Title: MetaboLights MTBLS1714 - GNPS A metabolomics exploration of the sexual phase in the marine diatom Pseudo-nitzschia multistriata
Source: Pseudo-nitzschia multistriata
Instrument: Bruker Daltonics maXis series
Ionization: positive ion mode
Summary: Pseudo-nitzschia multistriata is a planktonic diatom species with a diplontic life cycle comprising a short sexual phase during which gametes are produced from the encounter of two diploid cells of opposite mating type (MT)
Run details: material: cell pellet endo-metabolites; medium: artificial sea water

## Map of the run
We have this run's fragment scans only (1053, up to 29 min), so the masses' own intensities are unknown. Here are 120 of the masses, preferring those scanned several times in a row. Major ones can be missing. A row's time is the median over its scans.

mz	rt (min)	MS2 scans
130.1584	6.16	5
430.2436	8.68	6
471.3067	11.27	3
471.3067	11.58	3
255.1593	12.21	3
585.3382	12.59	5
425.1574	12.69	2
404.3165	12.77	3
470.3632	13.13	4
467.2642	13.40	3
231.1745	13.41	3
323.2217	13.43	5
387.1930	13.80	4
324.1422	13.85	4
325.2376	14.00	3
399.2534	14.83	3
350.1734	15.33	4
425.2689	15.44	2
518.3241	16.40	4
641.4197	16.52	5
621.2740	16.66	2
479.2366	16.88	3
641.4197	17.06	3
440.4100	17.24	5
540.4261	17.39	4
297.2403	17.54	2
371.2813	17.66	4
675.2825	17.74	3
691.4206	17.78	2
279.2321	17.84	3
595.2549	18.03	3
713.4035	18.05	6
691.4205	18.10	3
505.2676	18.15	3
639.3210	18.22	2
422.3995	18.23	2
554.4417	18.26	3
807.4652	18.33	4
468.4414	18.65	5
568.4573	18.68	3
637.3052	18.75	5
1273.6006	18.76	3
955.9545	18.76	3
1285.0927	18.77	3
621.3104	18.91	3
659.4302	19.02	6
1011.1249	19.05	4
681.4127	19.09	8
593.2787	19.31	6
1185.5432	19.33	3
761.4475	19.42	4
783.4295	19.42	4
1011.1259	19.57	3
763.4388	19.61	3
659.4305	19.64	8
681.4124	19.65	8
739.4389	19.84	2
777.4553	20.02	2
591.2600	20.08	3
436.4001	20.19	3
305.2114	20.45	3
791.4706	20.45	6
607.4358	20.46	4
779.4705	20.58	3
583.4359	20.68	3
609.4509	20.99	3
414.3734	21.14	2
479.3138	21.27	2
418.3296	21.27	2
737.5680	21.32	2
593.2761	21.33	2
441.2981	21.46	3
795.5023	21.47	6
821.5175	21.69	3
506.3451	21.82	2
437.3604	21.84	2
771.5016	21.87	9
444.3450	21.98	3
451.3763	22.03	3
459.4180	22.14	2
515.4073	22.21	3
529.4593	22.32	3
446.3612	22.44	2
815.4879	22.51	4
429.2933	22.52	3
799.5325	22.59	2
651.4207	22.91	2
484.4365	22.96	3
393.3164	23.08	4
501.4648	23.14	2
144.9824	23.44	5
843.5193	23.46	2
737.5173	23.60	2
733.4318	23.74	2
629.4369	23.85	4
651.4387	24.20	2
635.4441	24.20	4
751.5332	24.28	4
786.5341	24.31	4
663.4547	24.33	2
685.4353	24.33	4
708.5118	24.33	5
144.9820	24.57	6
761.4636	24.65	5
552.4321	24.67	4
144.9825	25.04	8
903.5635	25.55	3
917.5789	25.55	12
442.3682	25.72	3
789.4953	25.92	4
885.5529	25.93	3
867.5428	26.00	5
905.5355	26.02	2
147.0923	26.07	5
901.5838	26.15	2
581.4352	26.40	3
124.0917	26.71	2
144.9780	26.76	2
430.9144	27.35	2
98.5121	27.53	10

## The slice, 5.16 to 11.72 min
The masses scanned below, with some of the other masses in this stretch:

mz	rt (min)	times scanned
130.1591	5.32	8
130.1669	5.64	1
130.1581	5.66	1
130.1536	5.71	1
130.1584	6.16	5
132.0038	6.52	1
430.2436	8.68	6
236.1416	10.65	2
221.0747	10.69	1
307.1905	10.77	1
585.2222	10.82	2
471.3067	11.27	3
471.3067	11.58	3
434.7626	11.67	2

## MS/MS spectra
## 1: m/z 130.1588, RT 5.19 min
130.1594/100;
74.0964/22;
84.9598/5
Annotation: Ion formula C8H20N+; adduct and structure open. A better scan would help confirm this. (p = 0.97).
Peaks:
74.0964 = C4H12N+ (loss of C4H8)
130.1594 = C8H20N+ (precursor)

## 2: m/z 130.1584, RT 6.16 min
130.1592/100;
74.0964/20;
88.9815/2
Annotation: Ion formula C8H20N+; adduct and structure open. (p = 0.94). Likely class: Organonitrogen compounds.
Peaks:
74.0964 = C4H12N+ (loss of C4H8)
130.1592 = C8H20N+ (precursor)

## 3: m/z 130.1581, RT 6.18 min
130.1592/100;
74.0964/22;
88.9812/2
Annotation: Ion formula C8H20N+; adduct and structure open. (p = 0.94). Likely class: Organonitrogen compounds.
Peaks:
74.0964 = C4H12N+ (loss of C4H8)
130.1592 = C8H20N+ (precursor)

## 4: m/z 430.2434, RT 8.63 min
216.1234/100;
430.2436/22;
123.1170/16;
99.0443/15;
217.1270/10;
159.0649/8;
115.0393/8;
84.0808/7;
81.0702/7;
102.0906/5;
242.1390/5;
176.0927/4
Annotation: Likely COC(=O)CCC(=O)OCCN1C(C)(C)CC(OC(=O)CCC(=O)OC)CC1(C)C (C21H35NO8, [M+H]+). (p = 0.78). Likely class: Carboxylic acids and derivatives.
Chance of each structure for C21H35NO8 [M+H]+:
COC(=O)CCC(=O)OCCN1C(C)(C)CC(OC(=O)CCC(=O)OC)CC1(C)C (78%)
not listed (22%)
Peaks:
81.0702 = C6H9+
84.0808 = C5H10N+ tetrahydropyridinium (piperidine type)
99.0443 = C5H7O2+
102.0906 = C5H12NO+
115.0393 = C5H7O3+
123.1170 = C9H15+
159.0649 = C7H11O4+
216.1234 = C10H18NO4+
242.1390 = C12H20NO4+
430.2436 = C21H36NO8+ (precursor)

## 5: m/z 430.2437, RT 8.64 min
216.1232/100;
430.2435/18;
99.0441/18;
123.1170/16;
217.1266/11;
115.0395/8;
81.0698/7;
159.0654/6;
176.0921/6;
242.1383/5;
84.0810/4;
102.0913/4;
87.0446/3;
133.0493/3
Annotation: Likely COC(=O)CCC(=O)OCCN1C(C)(C)CC(OC(=O)CCC(=O)OC)CC1(C)C (C21H35NO8, [M+H]+). (p = 0.78). Likely class: Carboxylic acids and derivatives.
Chance of each structure for C21H35NO8 [M+H]+:
COC(=O)CCC(=O)OCCN1C(C)(C)CC(OC(=O)CCC(=O)OC)CC1(C)C (78%)
not listed (22%)
Peaks:
81.0698 = C6H9+
84.0810 = C5H10N+ tetrahydropyridinium (piperidine type)
99.0441 = C5H7O2+
115.0395 = C5H7O3+
123.1170 = C9H15+
159.0654 = C7H11O4+
176.0921 = C7H14NO4+
216.1232 = C10H18NO4+
242.1383 = C12H20NO4+
430.2435 = C21H36NO8+ (precursor)

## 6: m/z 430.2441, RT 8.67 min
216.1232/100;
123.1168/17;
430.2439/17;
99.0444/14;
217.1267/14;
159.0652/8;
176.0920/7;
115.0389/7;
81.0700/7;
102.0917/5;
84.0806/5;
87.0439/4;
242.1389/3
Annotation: Likely COC(=O)CCC(=O)OCCN1C(C)(C)CC(OC(=O)CCC(=O)OC)CC1(C)C (C21H35NO8, [M+H]+). (p = 0.78). Likely class: Carboxylic acids and derivatives.
Chance of each structure for C21H35NO8 [M+H]+:
COC(=O)CCC(=O)OCCN1C(C)(C)CC(OC(=O)CCC(=O)OC)CC1(C)C (78%)
not listed (22%)
Peaks:
81.0700 = C6H9+
84.0806 = C5H10N+ tetrahydropyridinium (piperidine type)
99.0444 = C5H7O2+
102.0917 = C5H12NO+
115.0389 = C5H7O3+
123.1168 = C9H15+
159.0652 = C7H11O4+
176.0920 = C7H14NO4+
216.1232 = C10H18NO4+
430.2439 = C21H36NO8+ (precursor)

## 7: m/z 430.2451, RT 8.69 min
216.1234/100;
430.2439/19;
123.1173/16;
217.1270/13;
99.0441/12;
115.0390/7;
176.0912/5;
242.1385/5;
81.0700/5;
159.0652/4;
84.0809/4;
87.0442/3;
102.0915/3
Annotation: Likely COC(=O)CCC(=O)OCCN1C(C)(C)CC(OC(=O)CCC(=O)OC)CC1(C)C (C21H35NO8, [M+H]+). (p = 0.78). Likely class: Carboxylic acids and derivatives.
Chance of each structure for C21H35NO8 [M+H]+:
COC(=O)CCC(=O)OCCN1C(C)(C)CC(OC(=O)CCC(=O)OC)CC1(C)C (78%)
not listed (22%)
Peaks:
81.0700 = C6H9+
84.0809 = C5H10N+ tetrahydropyridinium (piperidine type)
99.0441 = C5H7O2+
115.0390 = C5H7O3+
123.1173 = C9H15+
159.0652 = C7H11O4+
176.0912 = C7H14NO4+
216.1234 = C10H18NO4+
242.1385 = C12H20NO4+
430.2439 = C21H36NO8+ (precursor)

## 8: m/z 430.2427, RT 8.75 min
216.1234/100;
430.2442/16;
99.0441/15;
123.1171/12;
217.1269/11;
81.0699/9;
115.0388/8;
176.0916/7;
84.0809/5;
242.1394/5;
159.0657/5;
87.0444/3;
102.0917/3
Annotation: Likely COC(=O)CCC(=O)OCCN1C(C)(C)CC(OC(=O)CCC(=O)OC)CC1(C)C (C21H35NO8, [M+H]+). (p = 0.78). Likely class: Carboxylic acids and derivatives.
Chance of each structure for C21H35NO8 [M+H]+:
COC(=O)CCC(=O)OCCN1C(C)(C)CC(OC(=O)CCC(=O)OC)CC1(C)C (78%)
not listed (22%)
Peaks:
81.0699 = C6H9+
84.0809 = C5H10N+ tetrahydropyridinium (piperidine type)
99.0441 = C5H7O2+
115.0388 = C5H7O3+
123.1171 = C9H15+
159.0657 = C7H11O4+
176.0916 = C7H14NO4+
216.1234 = C10H18NO4+
242.1394 = C12H20NO4+
430.2442 = C21H36NO8+ (precursor)

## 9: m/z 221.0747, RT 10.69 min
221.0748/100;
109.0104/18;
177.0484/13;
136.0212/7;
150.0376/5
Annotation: Tentatively 2-(4-Morpholinyl)benzothiazole, c1ccc2sc(N3CCOCC3)nc2c1 (C11H12N2OS, [M+H]+). (p = 0.56). Likely class: Benzothiazoles.
Chance of each structure for C11H12N2OS [M+H]+:
2-(4-Morpholinyl)benzothiazole, c1ccc2sc(N3CCOCC3)nc2c1 (56%)
not listed (44%)
Peaks:
109.0104 = C6H5S+
136.0212 = C7H6NS+ (loss of C4H7NO)
150.0376 = C8H8NS+ (loss of C3H5NO)
177.0484 = C9H9N2S+ (loss of C2H4O)
221.0748 = C11H13N2OS+ (precursor)

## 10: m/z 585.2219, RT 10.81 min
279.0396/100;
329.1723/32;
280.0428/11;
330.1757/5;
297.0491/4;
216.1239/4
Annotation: Candidate ion formulas, none certain: C31H34N2NaO8+ 0.11.

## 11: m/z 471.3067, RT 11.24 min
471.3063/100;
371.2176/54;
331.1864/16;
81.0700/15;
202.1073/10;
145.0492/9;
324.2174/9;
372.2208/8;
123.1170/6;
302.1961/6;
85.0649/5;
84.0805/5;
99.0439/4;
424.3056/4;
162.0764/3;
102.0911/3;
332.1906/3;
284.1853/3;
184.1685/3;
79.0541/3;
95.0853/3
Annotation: Small ions: 123.1170 C9H15+, 85.0649 C5H9O+, 84.0805 C5H10N+, 81.0700 C6H9+, 79.0541 C6H7+. Candidate ion formulas, none certain: C24H43N2O7+ 0.38.

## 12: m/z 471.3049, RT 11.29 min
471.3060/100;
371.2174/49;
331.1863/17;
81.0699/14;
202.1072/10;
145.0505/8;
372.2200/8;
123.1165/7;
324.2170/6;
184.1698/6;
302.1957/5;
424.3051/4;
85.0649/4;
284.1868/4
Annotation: Small ions: 123.1165 C9H15+, 85.0649 C5H9O+, 81.0699 C6H9+. Candidate ion formulas, none certain: C24H43N2O7+ 0.10.

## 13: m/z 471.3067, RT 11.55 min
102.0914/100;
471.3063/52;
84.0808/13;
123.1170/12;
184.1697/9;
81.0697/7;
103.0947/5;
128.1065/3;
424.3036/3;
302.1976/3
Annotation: Tentative composition C24H43N2O7+. (p = 0.80).
Peaks:
81.0697 = C6H9+
84.0808 = C5H10N+
102.0914 = C5H12NO+
123.1170 = C9H15+
184.1697 = C11H22NO+
471.3063 = C24H43N2O7+ (precursor)

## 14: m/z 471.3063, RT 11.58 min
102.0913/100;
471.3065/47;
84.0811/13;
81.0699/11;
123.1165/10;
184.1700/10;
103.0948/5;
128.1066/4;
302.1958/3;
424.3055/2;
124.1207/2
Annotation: Tentative composition C24H43N2O7+. (p = 0.80).
Peaks:
81.0699 = C6H9+
84.0811 = C5H10N+
102.0913 = C5H12NO+
123.1165 = C9H15+
128.1066 = C7H14NO+
184.1700 = C11H22NO+
471.3065 = C24H43N2O7+ (precursor)

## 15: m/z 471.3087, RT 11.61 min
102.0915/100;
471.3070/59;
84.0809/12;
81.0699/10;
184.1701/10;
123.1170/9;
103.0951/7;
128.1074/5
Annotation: Tentative composition C24H43N2O7+. (p = 0.80).
Peaks:
81.0699 = C6H9+
84.0809 = C5H10N+
102.0915 = C5H12NO+
123.1170 = C9H15+
128.1074 = C7H14NO+
184.1701 = C11H22NO+
471.3070 = C24H43N2O7+ (precursor)

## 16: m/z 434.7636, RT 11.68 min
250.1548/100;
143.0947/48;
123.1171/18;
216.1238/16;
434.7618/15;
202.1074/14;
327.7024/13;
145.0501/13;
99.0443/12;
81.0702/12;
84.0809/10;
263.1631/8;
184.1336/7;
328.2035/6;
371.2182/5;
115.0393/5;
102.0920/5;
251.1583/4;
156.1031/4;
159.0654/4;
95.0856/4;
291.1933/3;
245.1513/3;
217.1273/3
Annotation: Small ions: 123.1171 C9H15+, 115.0393 C5H7O3+, 99.0443 C5H7O2+, 84.0809 C5H10N+, 81.0702 C6H9+.

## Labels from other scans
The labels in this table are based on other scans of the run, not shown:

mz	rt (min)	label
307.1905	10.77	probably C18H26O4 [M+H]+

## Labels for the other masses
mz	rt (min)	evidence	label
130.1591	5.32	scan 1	probably C8H20N+
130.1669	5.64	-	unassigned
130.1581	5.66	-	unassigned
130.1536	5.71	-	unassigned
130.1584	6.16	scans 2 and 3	C8H20N+
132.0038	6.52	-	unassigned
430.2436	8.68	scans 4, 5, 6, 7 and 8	likely COC(=O)CCC(=O)OCCN1C(C)(C)CC(OC(=O)CCC(=O)OC)CC1(C)C, C21H35NO8 [M+H]+, usually a lab contaminant
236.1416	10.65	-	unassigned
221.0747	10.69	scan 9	tentatively 2-(4-Morpholinyl)benzothiazole, C11H12N2OS [M+H]+, usually a lab contaminant
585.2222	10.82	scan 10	unassigned
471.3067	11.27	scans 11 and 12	unassigned
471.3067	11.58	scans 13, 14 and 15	tentatively C24H43N2O7+
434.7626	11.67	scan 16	unassigned